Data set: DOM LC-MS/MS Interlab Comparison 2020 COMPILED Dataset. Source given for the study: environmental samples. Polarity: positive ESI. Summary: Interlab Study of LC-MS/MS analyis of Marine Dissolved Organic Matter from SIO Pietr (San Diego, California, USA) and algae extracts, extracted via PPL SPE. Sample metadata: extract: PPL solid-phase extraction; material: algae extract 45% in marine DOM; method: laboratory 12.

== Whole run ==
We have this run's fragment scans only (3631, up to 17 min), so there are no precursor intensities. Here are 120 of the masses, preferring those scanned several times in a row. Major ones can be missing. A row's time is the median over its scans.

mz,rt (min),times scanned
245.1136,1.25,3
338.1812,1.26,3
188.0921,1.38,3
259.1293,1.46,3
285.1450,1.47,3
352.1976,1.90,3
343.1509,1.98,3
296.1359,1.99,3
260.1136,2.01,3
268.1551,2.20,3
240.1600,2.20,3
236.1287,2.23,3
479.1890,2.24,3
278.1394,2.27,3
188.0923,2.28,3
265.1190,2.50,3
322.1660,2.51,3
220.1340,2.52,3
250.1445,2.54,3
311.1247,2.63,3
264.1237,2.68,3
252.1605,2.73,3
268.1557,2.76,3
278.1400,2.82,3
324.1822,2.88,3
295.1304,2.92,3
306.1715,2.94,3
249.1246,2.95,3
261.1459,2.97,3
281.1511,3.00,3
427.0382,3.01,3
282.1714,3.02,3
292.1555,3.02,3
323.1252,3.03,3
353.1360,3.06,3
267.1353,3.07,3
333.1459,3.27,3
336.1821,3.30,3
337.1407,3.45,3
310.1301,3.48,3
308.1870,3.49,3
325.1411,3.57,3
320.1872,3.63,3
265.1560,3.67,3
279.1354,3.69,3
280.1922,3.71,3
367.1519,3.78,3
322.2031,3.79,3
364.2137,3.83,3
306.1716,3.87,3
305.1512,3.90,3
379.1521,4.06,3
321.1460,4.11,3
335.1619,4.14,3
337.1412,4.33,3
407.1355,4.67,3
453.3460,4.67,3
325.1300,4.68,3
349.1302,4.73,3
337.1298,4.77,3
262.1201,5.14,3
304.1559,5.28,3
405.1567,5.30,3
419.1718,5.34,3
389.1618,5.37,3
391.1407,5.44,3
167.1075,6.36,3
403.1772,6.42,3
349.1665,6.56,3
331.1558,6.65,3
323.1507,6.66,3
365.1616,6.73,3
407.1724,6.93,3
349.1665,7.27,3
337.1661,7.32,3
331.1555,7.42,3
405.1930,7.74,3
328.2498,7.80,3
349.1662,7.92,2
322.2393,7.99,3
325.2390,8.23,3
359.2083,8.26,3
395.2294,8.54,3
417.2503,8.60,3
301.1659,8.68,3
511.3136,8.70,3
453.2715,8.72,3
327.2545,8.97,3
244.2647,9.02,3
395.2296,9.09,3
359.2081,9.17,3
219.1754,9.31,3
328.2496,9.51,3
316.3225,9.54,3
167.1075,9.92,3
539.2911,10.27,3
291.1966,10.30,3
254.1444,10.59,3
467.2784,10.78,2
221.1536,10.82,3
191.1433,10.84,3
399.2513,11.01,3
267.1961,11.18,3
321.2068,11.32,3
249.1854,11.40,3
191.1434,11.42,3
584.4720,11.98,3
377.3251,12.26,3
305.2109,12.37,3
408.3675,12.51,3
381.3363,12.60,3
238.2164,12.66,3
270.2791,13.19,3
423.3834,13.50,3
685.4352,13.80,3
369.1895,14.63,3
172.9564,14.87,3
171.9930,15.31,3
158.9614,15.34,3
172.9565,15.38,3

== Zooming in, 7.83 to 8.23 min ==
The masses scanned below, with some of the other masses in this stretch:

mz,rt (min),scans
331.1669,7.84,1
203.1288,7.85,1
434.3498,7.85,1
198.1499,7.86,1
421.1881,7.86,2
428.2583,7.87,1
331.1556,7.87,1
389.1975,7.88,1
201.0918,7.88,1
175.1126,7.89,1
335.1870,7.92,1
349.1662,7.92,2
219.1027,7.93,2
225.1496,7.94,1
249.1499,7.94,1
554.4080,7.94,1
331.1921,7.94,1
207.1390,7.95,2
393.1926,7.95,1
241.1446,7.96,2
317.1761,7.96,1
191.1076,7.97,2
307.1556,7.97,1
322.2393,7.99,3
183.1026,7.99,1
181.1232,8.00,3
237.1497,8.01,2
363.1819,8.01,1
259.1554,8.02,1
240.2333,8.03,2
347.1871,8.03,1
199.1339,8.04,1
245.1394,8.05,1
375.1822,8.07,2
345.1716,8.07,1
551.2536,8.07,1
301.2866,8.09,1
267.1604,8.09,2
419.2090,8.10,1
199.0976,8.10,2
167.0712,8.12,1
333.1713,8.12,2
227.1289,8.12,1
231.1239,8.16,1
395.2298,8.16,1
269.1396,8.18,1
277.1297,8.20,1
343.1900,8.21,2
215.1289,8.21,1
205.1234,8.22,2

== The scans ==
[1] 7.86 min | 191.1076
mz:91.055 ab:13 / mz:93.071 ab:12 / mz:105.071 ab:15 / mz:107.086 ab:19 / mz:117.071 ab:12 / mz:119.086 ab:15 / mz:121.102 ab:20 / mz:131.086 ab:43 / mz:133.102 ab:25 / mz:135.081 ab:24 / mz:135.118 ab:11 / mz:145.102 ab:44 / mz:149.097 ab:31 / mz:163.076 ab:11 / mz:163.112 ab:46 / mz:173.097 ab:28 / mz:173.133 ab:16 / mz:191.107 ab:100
Composition C12H15O2+; not identified further.
Annotated peaks:
  191.107: precursor
  173.097: C12H13O+
  163.112: C11H15O+
  163.076: C10H11O2+
  149.097: C10H13O+
  145.102: C11H13+
  135.118: C10H15+
  131.086: C10H11+
  119.086: C9H11+
  117.071: C9H9+
  107.086: C8H11+
  105.071: C8H9+
  93.071: C7H9+
  91.055: C7H7+

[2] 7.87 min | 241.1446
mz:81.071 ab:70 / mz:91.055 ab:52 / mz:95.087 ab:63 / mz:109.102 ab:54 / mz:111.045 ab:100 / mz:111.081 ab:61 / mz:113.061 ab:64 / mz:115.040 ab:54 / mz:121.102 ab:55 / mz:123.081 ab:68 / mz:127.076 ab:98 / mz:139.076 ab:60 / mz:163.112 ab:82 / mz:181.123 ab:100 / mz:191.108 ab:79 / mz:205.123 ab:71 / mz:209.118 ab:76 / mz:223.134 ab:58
C13H21O4+; most likely C13H20O4 as [M+H]+. No structure assigned.
Annotated peaks:
  223.134: C13H19O3+
  209.118: C12H17O3+
  205.123: C13H17O2+
  191.108: C12H15O2+
  181.123: C11H17O2+
  163.112: C11H15O+
  139.076: C8H11O2+
  127.076: C7H11O2+
  115.040: C5H7O3+
  113.061: C6H9O2+
  111.081: C7H11O+
  111.045: C6H7O2+
  109.102: C8H13+
  95.087: C7H11+
  91.055: C7H7+
  81.071: C6H9+

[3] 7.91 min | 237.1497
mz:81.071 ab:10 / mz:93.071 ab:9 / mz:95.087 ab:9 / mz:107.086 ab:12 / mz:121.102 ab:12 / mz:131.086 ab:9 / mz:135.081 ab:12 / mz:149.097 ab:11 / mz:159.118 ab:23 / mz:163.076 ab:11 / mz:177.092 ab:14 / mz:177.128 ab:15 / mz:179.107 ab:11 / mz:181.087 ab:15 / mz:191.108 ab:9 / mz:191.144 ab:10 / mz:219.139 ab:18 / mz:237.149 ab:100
C14H21O3+; most likely C14H20O3 as [M+H]+. No structure assigned.
Annotated peaks:
  237.149: precursor
  219.139: C14H19O2+
  191.144: C13H19O+
  191.108: C12H15O2+
  181.087: C10H13O3+
  179.107: C11H15O2+
  177.128: C12H17O+
  177.092: C11H13O2+
  163.076: C10H11O2+
  159.118: C12H15+
  149.097: C10H13O+
  131.086: C10H11+
  107.086: C8H11+
  95.087: C7H11+
  93.071: C7H9+
  81.071: C6H9+

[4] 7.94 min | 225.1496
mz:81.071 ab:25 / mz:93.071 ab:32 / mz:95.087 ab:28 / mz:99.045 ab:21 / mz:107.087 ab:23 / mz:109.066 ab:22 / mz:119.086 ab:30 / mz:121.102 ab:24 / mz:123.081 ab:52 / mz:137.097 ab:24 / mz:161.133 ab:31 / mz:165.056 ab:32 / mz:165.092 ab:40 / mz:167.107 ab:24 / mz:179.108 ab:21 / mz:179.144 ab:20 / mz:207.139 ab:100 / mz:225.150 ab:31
C13H21O3+; most likely C13H20O3 as [M+H]+. No structure assigned.
Annotated peaks:
  225.150: precursor
  207.139: C13H19O2+
  179.144: C12H19O+
  179.108: C11H15O2+
  167.107: C10H15O2+
  165.092: C10H13O2+
  161.133: C12H17+
  137.097: C9H13O+
  119.086: C9H11+
  109.066: C7H9O+
  107.087: C8H11+
  99.045: C5H7O2+
  95.087: C7H11+
  93.071: C7H9+
  81.071: C6H9+

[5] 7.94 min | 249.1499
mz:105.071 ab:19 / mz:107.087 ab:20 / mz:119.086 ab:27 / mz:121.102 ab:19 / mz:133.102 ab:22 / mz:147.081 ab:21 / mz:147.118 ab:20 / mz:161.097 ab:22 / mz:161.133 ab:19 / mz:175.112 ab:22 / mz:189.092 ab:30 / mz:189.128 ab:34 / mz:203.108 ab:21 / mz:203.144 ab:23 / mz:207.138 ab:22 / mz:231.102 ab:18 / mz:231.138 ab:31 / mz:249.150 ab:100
Level 3: related to the [M+H-H2O]+ ion of Walleminone, C=C1CC(O)C(O)C(C)C(=O)CC2C1CC2(C)C, with +O -H2 (+13.9793 Da). (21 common, 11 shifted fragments) Ion formula C15H21O3+. The link is tentative.
Annotated peaks:
  249.150: precursor
  231.138: C15H19O2+
  203.144: C14H19O+
  189.128: C13H17O+
  189.092: C12H13O2+
  175.112: C12H15O+
  161.133: C12H17+
  161.097: C11H13O+
  147.118: C11H15+
  147.081: C10H11O+
  119.086: C9H11+
  107.087: C8H11+
  105.071: C8H9+

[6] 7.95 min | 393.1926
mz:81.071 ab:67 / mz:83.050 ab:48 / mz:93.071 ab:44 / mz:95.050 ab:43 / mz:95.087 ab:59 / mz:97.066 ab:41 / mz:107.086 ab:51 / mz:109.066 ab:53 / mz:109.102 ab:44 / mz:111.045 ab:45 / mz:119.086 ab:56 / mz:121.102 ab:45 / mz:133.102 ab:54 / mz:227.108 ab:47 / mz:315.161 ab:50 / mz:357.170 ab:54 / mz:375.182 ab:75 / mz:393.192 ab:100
C21H29O7+; most likely C21H28O7 as [M+H]+. No structure assigned.
Annotated peaks:
  393.192: precursor
  375.182: C21H27O6+
  357.170: C21H25O5+
  315.161: C19H23O4+
  227.108: C15H15O2+
  119.086: C9H11+
  111.045: C6H7O2+
  109.102: C8H13+
  109.066: C7H9O+
  107.086: C8H11+
  97.066: C6H9O+
  95.087: C7H11+
  95.050: C6H7O+
  93.071: C7H9+
  83.050: C5H7O+
  81.071: C6H9+

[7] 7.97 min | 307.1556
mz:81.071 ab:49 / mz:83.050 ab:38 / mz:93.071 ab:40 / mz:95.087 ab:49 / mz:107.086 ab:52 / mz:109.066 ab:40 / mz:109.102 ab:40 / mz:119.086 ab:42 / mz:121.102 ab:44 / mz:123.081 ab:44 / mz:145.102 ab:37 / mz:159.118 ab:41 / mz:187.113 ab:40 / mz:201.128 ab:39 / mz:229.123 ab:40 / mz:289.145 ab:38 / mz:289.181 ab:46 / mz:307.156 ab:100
C17H23O5+; most likely C17H22O5 as [M+H]+. No structure assigned.
Annotated peaks:
  307.156: precursor
  289.145: C17H21O4+
  229.123: C15H17O2+
  201.128: C14H17O+
  187.113: C13H15O+
  159.118: C12H15+
  145.102: C11H13+
  119.086: C9H11+
  109.102: C8H13+
  109.066: C7H9O+
  107.086: C8H11+
  95.087: C7H11+
  93.071: C7H9+
  83.050: C5H7O+
  81.071: C6H9+

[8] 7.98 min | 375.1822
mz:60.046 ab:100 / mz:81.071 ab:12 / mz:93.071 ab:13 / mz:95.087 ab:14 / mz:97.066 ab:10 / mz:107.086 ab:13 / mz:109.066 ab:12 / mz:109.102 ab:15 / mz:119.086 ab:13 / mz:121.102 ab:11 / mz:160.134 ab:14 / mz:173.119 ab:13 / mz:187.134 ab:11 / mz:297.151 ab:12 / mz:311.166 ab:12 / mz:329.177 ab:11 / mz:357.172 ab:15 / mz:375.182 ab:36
C21H27O6+; most likely C21H26O6 as [M+H]+. No structure assigned.
Annotated peaks:
  375.182: precursor
  357.172: C21H25O5+
  329.177: C20H25O4+
  311.166: C20H23O3+
  297.151: C19H21O3+
  187.134: C10H19O3+
  173.119: C9H17O3+
  119.086: C9H11+
  109.102: C8H13+
  109.066: C7H9O+
  107.086: C8H11+
  97.066: C6H9O+
  95.087: C7H11+
  93.071: C7H9+
  81.071: C6H9+

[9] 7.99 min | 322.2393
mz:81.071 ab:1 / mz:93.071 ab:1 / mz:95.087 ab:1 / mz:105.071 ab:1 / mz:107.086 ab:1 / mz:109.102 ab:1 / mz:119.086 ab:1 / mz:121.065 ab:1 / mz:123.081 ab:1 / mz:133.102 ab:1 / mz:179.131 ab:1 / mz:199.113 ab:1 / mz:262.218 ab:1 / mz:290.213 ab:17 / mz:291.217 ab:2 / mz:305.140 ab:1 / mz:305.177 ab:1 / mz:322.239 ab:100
Composition C19H32NO3+; not identified further.
Annotated peaks:
  322.239: precursor
  290.213: C18H28NO2+
  262.218: C17H28NO+
  121.065: C8H9O+
  119.086: C9H11+
  109.102: C8H13+
  107.086: C8H11+
  105.071: C8H9+
  95.087: C7H11+
  93.071: C7H9+
  81.071: C6H9+

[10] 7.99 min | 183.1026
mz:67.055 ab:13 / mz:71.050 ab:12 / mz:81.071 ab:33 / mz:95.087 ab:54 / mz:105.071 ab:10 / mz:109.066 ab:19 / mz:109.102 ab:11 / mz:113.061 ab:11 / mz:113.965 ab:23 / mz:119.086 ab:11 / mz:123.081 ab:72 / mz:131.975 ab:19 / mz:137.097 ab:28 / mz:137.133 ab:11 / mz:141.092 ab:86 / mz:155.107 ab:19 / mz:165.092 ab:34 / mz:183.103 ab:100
Composition C10H15O3+; not identified further.
Annotated peaks:
  183.103: precursor
  165.092: C10H13O2+
  155.107: C9H15O2+
  141.092: C8H13O2+
  137.097: C9H13O+
  119.086: C9H11+
  113.061: C6H9O2+
  109.102: C8H13+
  109.066: C7H9O+
  105.071: C8H9+
  95.087: C7H11+
  81.071: C6H9+
  71.050: C4H7O+
  67.055: C5H7+

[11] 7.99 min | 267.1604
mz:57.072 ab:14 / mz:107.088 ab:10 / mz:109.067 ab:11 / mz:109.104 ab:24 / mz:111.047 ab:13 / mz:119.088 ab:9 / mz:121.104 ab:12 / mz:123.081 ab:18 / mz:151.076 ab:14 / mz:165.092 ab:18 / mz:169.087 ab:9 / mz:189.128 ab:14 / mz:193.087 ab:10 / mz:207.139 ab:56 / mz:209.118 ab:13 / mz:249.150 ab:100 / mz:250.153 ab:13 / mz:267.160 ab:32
C15H23O4+; most likely C15H22O4 as [M+H]+. No structure assigned.
Annotated peaks:
  267.160: precursor
  249.150: C15H21O3+
  209.118: C12H17O3+
  207.139: C13H19O2+
  193.087: C11H13O3+
  189.128: C13H17O+
  169.087: C9H13O3+
  165.092: C10H13O2+
  151.076: C9H11O2+

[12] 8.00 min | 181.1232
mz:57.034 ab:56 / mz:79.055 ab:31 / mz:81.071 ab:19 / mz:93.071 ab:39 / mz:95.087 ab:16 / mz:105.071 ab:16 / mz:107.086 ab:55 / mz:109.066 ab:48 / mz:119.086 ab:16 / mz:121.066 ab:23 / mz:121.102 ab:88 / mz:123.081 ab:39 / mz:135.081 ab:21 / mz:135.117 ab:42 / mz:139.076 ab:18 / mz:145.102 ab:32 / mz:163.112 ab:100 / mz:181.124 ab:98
Composition C11H17O2+; not identified further.
Annotated peaks:
  181.124: precursor
  163.112: C11H15O+
  145.102: C11H13+
  139.076: C8H11O2+
  135.117: C10H15+
  121.066: C8H9O+
  119.086: C9H11+
  109.066: C7H9O+
  107.086: C8H11+
  105.071: C8H9+
  95.087: C7H11+
  93.071: C7H9+
  81.071: C6H9+
  79.055: C6H7+
  57.034: C3H5O+

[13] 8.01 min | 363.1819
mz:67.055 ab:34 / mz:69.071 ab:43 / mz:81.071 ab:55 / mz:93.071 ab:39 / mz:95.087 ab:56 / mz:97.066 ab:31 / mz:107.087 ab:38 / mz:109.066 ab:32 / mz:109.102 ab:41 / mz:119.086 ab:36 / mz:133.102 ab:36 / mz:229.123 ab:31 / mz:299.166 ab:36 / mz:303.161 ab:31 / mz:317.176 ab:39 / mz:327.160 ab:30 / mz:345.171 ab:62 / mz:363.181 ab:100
C20H27O6+; most likely C20H26O6 as [M+H]+. No structure assigned.
Annotated peaks:
  363.181: precursor
  345.171: C20H25O5+
  327.160: C20H23O4+
  317.176: C19H25O4+
  303.161: C18H23O4+
  299.166: C19H23O3+
  229.123: C15H17O2+
  119.086: C9H11+
  109.102: C8H13+
  109.066: C7H9O+
  107.087: C8H11+
  97.066: C6H9O+
  95.087: C7H11+
  93.071: C7H9+
  81.071: C6H9+
  69.071: C5H9+
  67.055: C5H7+

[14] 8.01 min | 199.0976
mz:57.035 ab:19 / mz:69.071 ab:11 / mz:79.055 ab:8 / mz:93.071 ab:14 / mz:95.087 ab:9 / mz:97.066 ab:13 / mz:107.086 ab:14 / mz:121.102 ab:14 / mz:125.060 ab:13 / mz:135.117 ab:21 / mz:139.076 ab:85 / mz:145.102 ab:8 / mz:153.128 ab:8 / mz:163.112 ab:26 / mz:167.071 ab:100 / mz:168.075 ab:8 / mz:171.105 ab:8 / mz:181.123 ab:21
C10H15O4+; most likely C10H14O4 as [M+H]+. No structure assigned.
Annotated peaks:
  167.071: C9H11O3+
  139.076: C8H11O2+
  125.060: C7H9O2+
  107.086: C8H11+
  97.066: C6H9O+
  95.087: C7H11+
  93.071: C7H9+
  79.055: C6H7+
  69.071: C5H9+
  57.035: C3H5O+

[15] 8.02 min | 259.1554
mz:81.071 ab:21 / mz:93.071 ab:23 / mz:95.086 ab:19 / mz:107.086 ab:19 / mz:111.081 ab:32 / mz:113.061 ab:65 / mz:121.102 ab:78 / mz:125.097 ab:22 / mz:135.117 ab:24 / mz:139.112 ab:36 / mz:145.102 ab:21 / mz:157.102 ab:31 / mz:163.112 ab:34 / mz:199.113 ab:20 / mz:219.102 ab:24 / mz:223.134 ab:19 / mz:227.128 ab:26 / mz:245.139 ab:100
C13H23O5+; most likely C13H22O5 as [M+H]+. No structure assigned.
Annotated peaks:
  245.139: C12H21O5+
  227.128: C12H19O4+
  223.134: C13H19O3+
  163.112: C11H15O+
  157.102: C12H13+
  145.102: C11H13+
  139.112: C9H15O+
  135.117: C10H15+
  125.097: C8H13O+
  113.061: C6H9O2+
  111.081: C7H11O+
  107.086: C8H11+
  95.086: C7H11+
  93.071: C7H9+
  81.071: C6H9+

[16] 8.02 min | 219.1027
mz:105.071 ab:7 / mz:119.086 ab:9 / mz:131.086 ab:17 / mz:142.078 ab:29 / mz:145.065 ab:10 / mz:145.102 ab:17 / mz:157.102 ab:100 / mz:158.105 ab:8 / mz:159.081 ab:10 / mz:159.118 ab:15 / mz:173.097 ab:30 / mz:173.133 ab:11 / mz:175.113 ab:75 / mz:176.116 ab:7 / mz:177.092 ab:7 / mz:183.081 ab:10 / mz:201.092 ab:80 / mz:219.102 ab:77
Composition C13H15O3+; not identified further.
Annotated peaks:
  219.102: precursor
  201.092: C13H13O2+
  183.081: C13H11O+
  177.092: C11H13O2+
  175.113: C12H15O+
  173.097: C12H13O+
  159.081: C11H11O+
  157.102: C12H13+
  145.102: C11H13+
  145.065: C10H9O+
  142.078: C11H10+•
  131.086: C10H11+
  119.086: C9H11+
  105.071: C8H9+

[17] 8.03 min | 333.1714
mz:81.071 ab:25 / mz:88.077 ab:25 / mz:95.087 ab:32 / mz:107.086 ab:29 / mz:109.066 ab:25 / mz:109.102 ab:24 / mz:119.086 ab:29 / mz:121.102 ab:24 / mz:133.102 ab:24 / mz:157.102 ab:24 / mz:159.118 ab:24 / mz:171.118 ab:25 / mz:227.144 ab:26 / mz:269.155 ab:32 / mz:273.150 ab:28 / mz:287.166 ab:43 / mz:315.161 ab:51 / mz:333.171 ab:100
Composition C19H25O5+; not identified further.
Annotated peaks:
  333.171: precursor
  315.161: C19H23O4+
  287.166: C18H23O3+
  273.150: C17H21O3+
  269.155: C18H21O2+
  227.144: C16H19O+
  171.118: C13H15+
  159.118: C12H15+
  157.102: C12H13+
  119.086: C9H11+
  109.102: C8H13+
  109.066: C7H9O+
  107.086: C8H11+
  95.087: C7H11+
  81.071: C6H9+

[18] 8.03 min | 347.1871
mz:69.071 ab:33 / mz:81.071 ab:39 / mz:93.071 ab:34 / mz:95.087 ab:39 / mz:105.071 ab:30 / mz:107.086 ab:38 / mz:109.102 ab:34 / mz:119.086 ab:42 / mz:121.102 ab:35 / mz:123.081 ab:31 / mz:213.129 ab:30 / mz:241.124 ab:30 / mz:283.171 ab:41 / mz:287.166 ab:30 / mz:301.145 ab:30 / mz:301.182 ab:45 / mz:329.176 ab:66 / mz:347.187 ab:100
Composition C20H27O5+; not identified further.
Annotated peaks:
  347.187: precursor
  329.176: C20H25O4+
  301.182: C19H25O3+
  301.145: C18H21O4+
  287.166: C18H23O3+
  283.171: C19H23O2+
  241.124: C16H17O2+
  213.129: C15H17O+
  119.086: C9H11+
  109.102: C8H13+
  107.086: C8H11+
  105.071: C8H9+
  95.087: C7H11+
  93.071: C7H9+
  81.071: C6H9+
  69.071: C5H9+

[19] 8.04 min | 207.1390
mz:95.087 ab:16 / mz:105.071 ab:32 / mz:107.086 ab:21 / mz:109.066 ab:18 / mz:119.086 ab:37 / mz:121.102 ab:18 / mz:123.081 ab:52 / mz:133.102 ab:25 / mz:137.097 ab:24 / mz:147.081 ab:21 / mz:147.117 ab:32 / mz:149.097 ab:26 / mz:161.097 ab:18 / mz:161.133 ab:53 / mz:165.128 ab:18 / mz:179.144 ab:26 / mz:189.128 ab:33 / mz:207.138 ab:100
Composition C13H19O2+; not identified further.
Annotated peaks:
  207.138: precursor
  189.128: C13H17O+
  179.144: C12H19O+
  165.128: C11H17O+
  161.133: C12H17+
  161.097: C11H13O+
  149.097: C10H13O+
  147.117: C11H15+
  147.081: C10H11O+
  137.097: C9H13O+
  119.086: C9H11+
  109.066: C7H9O+
  107.086: C8H11+
  105.071: C8H9+
  95.087: C7H11+

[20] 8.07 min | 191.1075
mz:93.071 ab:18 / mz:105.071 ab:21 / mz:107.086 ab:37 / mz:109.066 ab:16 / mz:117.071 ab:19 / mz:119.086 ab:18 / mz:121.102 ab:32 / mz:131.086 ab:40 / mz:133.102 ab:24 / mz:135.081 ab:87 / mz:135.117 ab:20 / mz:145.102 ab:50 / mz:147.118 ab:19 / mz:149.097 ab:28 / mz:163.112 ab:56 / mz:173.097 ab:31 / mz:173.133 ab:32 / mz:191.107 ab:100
Composition C12H15O2+; not identified further.
Annotated peaks:
  191.107: precursor
  173.097: C12H13O+
  163.112: C11H15O+
  149.097: C10H13O+
  147.118: C11H15+
  145.102: C11H13+
  135.117: C10H15+
  131.086: C10H11+
  119.086: C9H11+
  117.071: C9H9+
  109.066: C7H9O+
  107.086: C8H11+
  105.071: C8H9+
  93.071: C7H9+

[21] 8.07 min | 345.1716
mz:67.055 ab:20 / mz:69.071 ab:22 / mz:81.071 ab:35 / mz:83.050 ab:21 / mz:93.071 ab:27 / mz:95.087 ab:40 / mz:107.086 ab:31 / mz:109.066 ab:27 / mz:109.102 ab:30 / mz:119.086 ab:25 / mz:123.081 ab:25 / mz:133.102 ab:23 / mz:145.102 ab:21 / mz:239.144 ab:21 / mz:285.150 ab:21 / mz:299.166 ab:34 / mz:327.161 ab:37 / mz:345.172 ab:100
Composition C20H25O5+; not identified further.
Annotated peaks:
  345.172: precursor
  327.161: C20H23O4+
  299.166: C19H23O3+
  285.150: C18H21O3+
  239.144: C17H19O+
  145.102: C11H13+
  119.086: C9H11+
  109.102: C8H13+
  109.066: C7H9O+
  107.086: C8H11+
  95.087: C7H11+
  93.071: C7H9+
  83.050: C5H7O+
  81.071: C6H9+
  69.071: C5H9+
  67.055: C5H7+

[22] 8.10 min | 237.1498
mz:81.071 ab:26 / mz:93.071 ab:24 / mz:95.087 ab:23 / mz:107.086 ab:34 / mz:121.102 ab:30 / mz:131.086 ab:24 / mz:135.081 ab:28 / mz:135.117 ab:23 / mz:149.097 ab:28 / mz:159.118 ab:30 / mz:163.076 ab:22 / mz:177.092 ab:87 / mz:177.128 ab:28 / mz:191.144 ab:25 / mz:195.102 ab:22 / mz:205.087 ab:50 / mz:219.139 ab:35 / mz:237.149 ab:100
C14H21O3+; most likely C14H20O3 as [M+H]+. No structure assigned.
Possible structures for C14H20O3 [M+H]+ (probability):
  0.12 CC(=O)C=C(C)C12OOC(C=C1C)CC2(C)C
  0.04 foedanolide, CCCCC1C(=O)C(C)=C(C)C12CCC(=O)O2
  0.84 other
Annotated peaks:
  237.149: precursor
  219.139: C14H19O2+
  195.102: C11H15O3+
  191.144: C13H19O+
  177.128: C12H17O+
  177.092: C11H13O2+
  163.076: C10H11O2+
  159.118: C12H15+
  149.097: C10H13O+
  135.117: C10H15+
  131.086: C10H11+
  107.086: C8H11+
  95.087: C7H11+
  93.071: C7H9+
  81.071: C6H9+

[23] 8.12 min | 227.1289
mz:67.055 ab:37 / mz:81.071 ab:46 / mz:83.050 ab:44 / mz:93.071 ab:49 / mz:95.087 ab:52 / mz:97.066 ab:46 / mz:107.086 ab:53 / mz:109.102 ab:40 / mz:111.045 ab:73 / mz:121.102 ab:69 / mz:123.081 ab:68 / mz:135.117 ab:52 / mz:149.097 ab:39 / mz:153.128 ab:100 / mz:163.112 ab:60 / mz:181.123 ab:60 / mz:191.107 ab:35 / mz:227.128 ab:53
Composition C12H19O4+; not identified further.
Annotated peaks:
  227.128: precursor
  191.107: C12H15O2+
  181.123: C11H17O2+
  163.112: C11H15O+
  153.128: C10H17O+
  149.097: C10H13O+
  135.117: C10H15+
  111.045: C6H7O2+
  109.102: C8H13+
  107.086: C8H11+
  97.066: C6H9O+
  95.087: C7H11+
  93.071: C7H9+
  83.050: C5H7O+
  81.071: C6H9+
  67.055: C5H7+

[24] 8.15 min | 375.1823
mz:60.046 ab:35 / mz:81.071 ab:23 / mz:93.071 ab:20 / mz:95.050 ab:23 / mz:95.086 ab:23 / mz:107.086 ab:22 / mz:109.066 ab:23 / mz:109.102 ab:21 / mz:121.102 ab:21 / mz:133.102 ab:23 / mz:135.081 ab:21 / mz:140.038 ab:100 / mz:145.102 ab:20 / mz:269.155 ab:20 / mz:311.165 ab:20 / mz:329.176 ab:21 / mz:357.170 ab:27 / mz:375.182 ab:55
C21H27O6+; most likely C21H26O6 as [M+H]+. No structure assigned.
Annotated peaks:
  375.182: precursor
  357.170: C21H25O5+
  329.176: C20H25O4+
  311.165: C20H23O3+
  269.155: C18H21O2+
  145.102: C11H13+
  109.102: C8H13+
  109.066: C7H9O+
  107.086: C8H11+
  95.086: C7H11+
  95.050: C6H7O+
  93.071: C7H9+
  81.071: C6H9+

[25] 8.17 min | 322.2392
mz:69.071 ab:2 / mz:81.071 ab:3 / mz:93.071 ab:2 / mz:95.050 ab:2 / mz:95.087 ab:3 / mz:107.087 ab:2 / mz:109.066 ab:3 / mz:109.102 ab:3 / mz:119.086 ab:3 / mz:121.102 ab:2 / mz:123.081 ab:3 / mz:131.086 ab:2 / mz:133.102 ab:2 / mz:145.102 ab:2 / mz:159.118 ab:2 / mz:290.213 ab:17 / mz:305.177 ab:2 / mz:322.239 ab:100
Composition C19H32NO3+; not identified further.
Annotated peaks:
  322.239: precursor
  290.213: C18H28NO2+
  159.118: C12H15+
  145.102: C11H13+
  131.086: C10H11+
  119.086: C9H11+
  109.102: C8H13+
  109.066: C7H9O+
  107.087: C8H11+
  95.087: C7H11+
  95.050: C6H7O+
  93.071: C7H9+
  81.071: C6H9+
  69.071: C5H9+

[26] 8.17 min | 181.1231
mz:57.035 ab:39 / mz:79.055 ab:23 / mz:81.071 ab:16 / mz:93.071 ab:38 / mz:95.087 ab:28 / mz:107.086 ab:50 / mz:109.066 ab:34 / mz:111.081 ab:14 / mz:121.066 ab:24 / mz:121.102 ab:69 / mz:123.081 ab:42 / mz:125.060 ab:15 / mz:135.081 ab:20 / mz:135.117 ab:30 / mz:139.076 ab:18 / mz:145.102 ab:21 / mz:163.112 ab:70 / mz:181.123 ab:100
Composition C11H17O2+; not identified further.
Annotated peaks:
  181.123: precursor
  163.112: C11H15O+
  145.102: C11H13+
  139.076: C8H11O2+
  135.117: C10H15+
  125.060: C7H9O2+
  121.066: C8H9O+
  111.081: C7H11O+
  109.066: C7H9O+
  107.086: C8H11+
  95.087: C7H11+
  93.071: C7H9+
  81.071: C6H9+
  79.055: C6H7+
  57.035: C3H5O+

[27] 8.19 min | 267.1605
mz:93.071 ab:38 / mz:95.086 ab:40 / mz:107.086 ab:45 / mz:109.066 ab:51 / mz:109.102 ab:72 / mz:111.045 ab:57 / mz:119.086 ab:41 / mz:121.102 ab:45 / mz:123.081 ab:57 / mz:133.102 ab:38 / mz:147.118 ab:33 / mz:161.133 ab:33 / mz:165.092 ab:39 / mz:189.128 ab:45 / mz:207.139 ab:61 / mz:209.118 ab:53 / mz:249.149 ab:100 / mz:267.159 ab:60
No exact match. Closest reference: parthenolide, C=C1C(=O)OC2C1CCC(C)=CCCC1(C)OC21 ([M+H]+ 249.1485), shifted by +18.0106 (+H2O). (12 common, 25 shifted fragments) That gives C15H23O4+. Treat the relationship as a lead only.
Annotated peaks:
  267.159: precursor
  249.149: C15H21O3+
  209.118: C12H17O3+
  207.139: C13H19O2+
  189.128: C13H17O+
  165.092: C10H13O2+
  161.133: C12H17+
  147.118: C11H15+
  119.086: C9H11+
  109.102: C8H13+
  109.066: C7H9O+
  107.086: C8H11+
  95.086: C7H11+
  93.071: C7H9+

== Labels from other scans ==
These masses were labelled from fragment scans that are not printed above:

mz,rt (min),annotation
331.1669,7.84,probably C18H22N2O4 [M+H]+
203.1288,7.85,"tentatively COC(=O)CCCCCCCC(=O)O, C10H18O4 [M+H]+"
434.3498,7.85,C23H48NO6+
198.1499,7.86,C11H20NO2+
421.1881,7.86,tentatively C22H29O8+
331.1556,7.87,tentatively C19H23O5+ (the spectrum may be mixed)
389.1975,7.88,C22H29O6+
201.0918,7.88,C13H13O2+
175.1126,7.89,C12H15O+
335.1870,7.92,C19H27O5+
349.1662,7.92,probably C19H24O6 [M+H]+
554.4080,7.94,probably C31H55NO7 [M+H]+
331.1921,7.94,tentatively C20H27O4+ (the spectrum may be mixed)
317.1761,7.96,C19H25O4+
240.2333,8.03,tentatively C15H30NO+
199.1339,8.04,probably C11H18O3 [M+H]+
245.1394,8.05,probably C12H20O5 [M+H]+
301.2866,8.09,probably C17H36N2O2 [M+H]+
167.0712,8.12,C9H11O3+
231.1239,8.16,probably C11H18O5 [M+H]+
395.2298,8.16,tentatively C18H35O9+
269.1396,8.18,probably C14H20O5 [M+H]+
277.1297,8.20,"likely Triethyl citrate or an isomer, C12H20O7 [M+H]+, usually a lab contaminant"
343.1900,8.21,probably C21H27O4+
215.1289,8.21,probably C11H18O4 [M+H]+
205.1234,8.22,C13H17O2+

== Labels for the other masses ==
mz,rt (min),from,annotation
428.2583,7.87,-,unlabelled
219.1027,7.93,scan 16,C13H15O3+
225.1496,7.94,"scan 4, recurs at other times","probably C13H20O3 [M+H]+ (perhaps background, or a peak's tail)"
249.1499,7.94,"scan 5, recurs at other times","C15H21O3+ (perhaps background, or a peak's tail)"
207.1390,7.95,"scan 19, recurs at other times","C13H19O2+ (perhaps background, or a peak's tail)"
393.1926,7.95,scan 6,probably C21H28O7 [M+H]+
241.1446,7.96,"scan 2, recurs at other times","probably C13H20O4 [M+H]+ (perhaps background, or a peak's tail)"
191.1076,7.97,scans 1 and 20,C12H15O2+
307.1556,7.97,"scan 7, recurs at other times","probably C17H22O5 [M+H]+ (perhaps background, or a peak's tail)"
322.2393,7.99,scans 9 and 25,C19H32NO3+
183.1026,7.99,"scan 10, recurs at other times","C10H15O3+ (perhaps background, or a peak's tail)"
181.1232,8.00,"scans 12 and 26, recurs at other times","C11H17O2+ (perhaps background, or a peak's tail)"
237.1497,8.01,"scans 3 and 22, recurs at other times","probably C14H20O3 [M+H]+ (perhaps background, or a peak's tail)"
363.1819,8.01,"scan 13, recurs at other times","probably C20H26O6 [M+H]+ (perhaps background, or a peak's tail)"
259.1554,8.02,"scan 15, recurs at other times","probably C13H22O5 [M+H]+ (perhaps background, or a peak's tail)"
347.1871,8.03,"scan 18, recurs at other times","C20H27O5+ (perhaps background, or a peak's tail)"
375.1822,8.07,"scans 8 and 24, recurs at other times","probably C21H26O6 [M+H]+ (perhaps background, or a peak's tail)"
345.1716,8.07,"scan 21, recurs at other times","C20H25O5+ (perhaps background, or a peak's tail)"
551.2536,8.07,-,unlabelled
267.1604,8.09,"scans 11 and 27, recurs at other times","probably C15H22O4 [M+H]+ (perhaps background, or a peak's tail)"
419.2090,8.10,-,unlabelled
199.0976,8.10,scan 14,probably C10H14O4 [M+H]+
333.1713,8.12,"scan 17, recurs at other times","C19H25O5+ (perhaps background, or a peak's tail)"
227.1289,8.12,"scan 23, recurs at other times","C12H19O4+ (perhaps background, or a peak's tail)"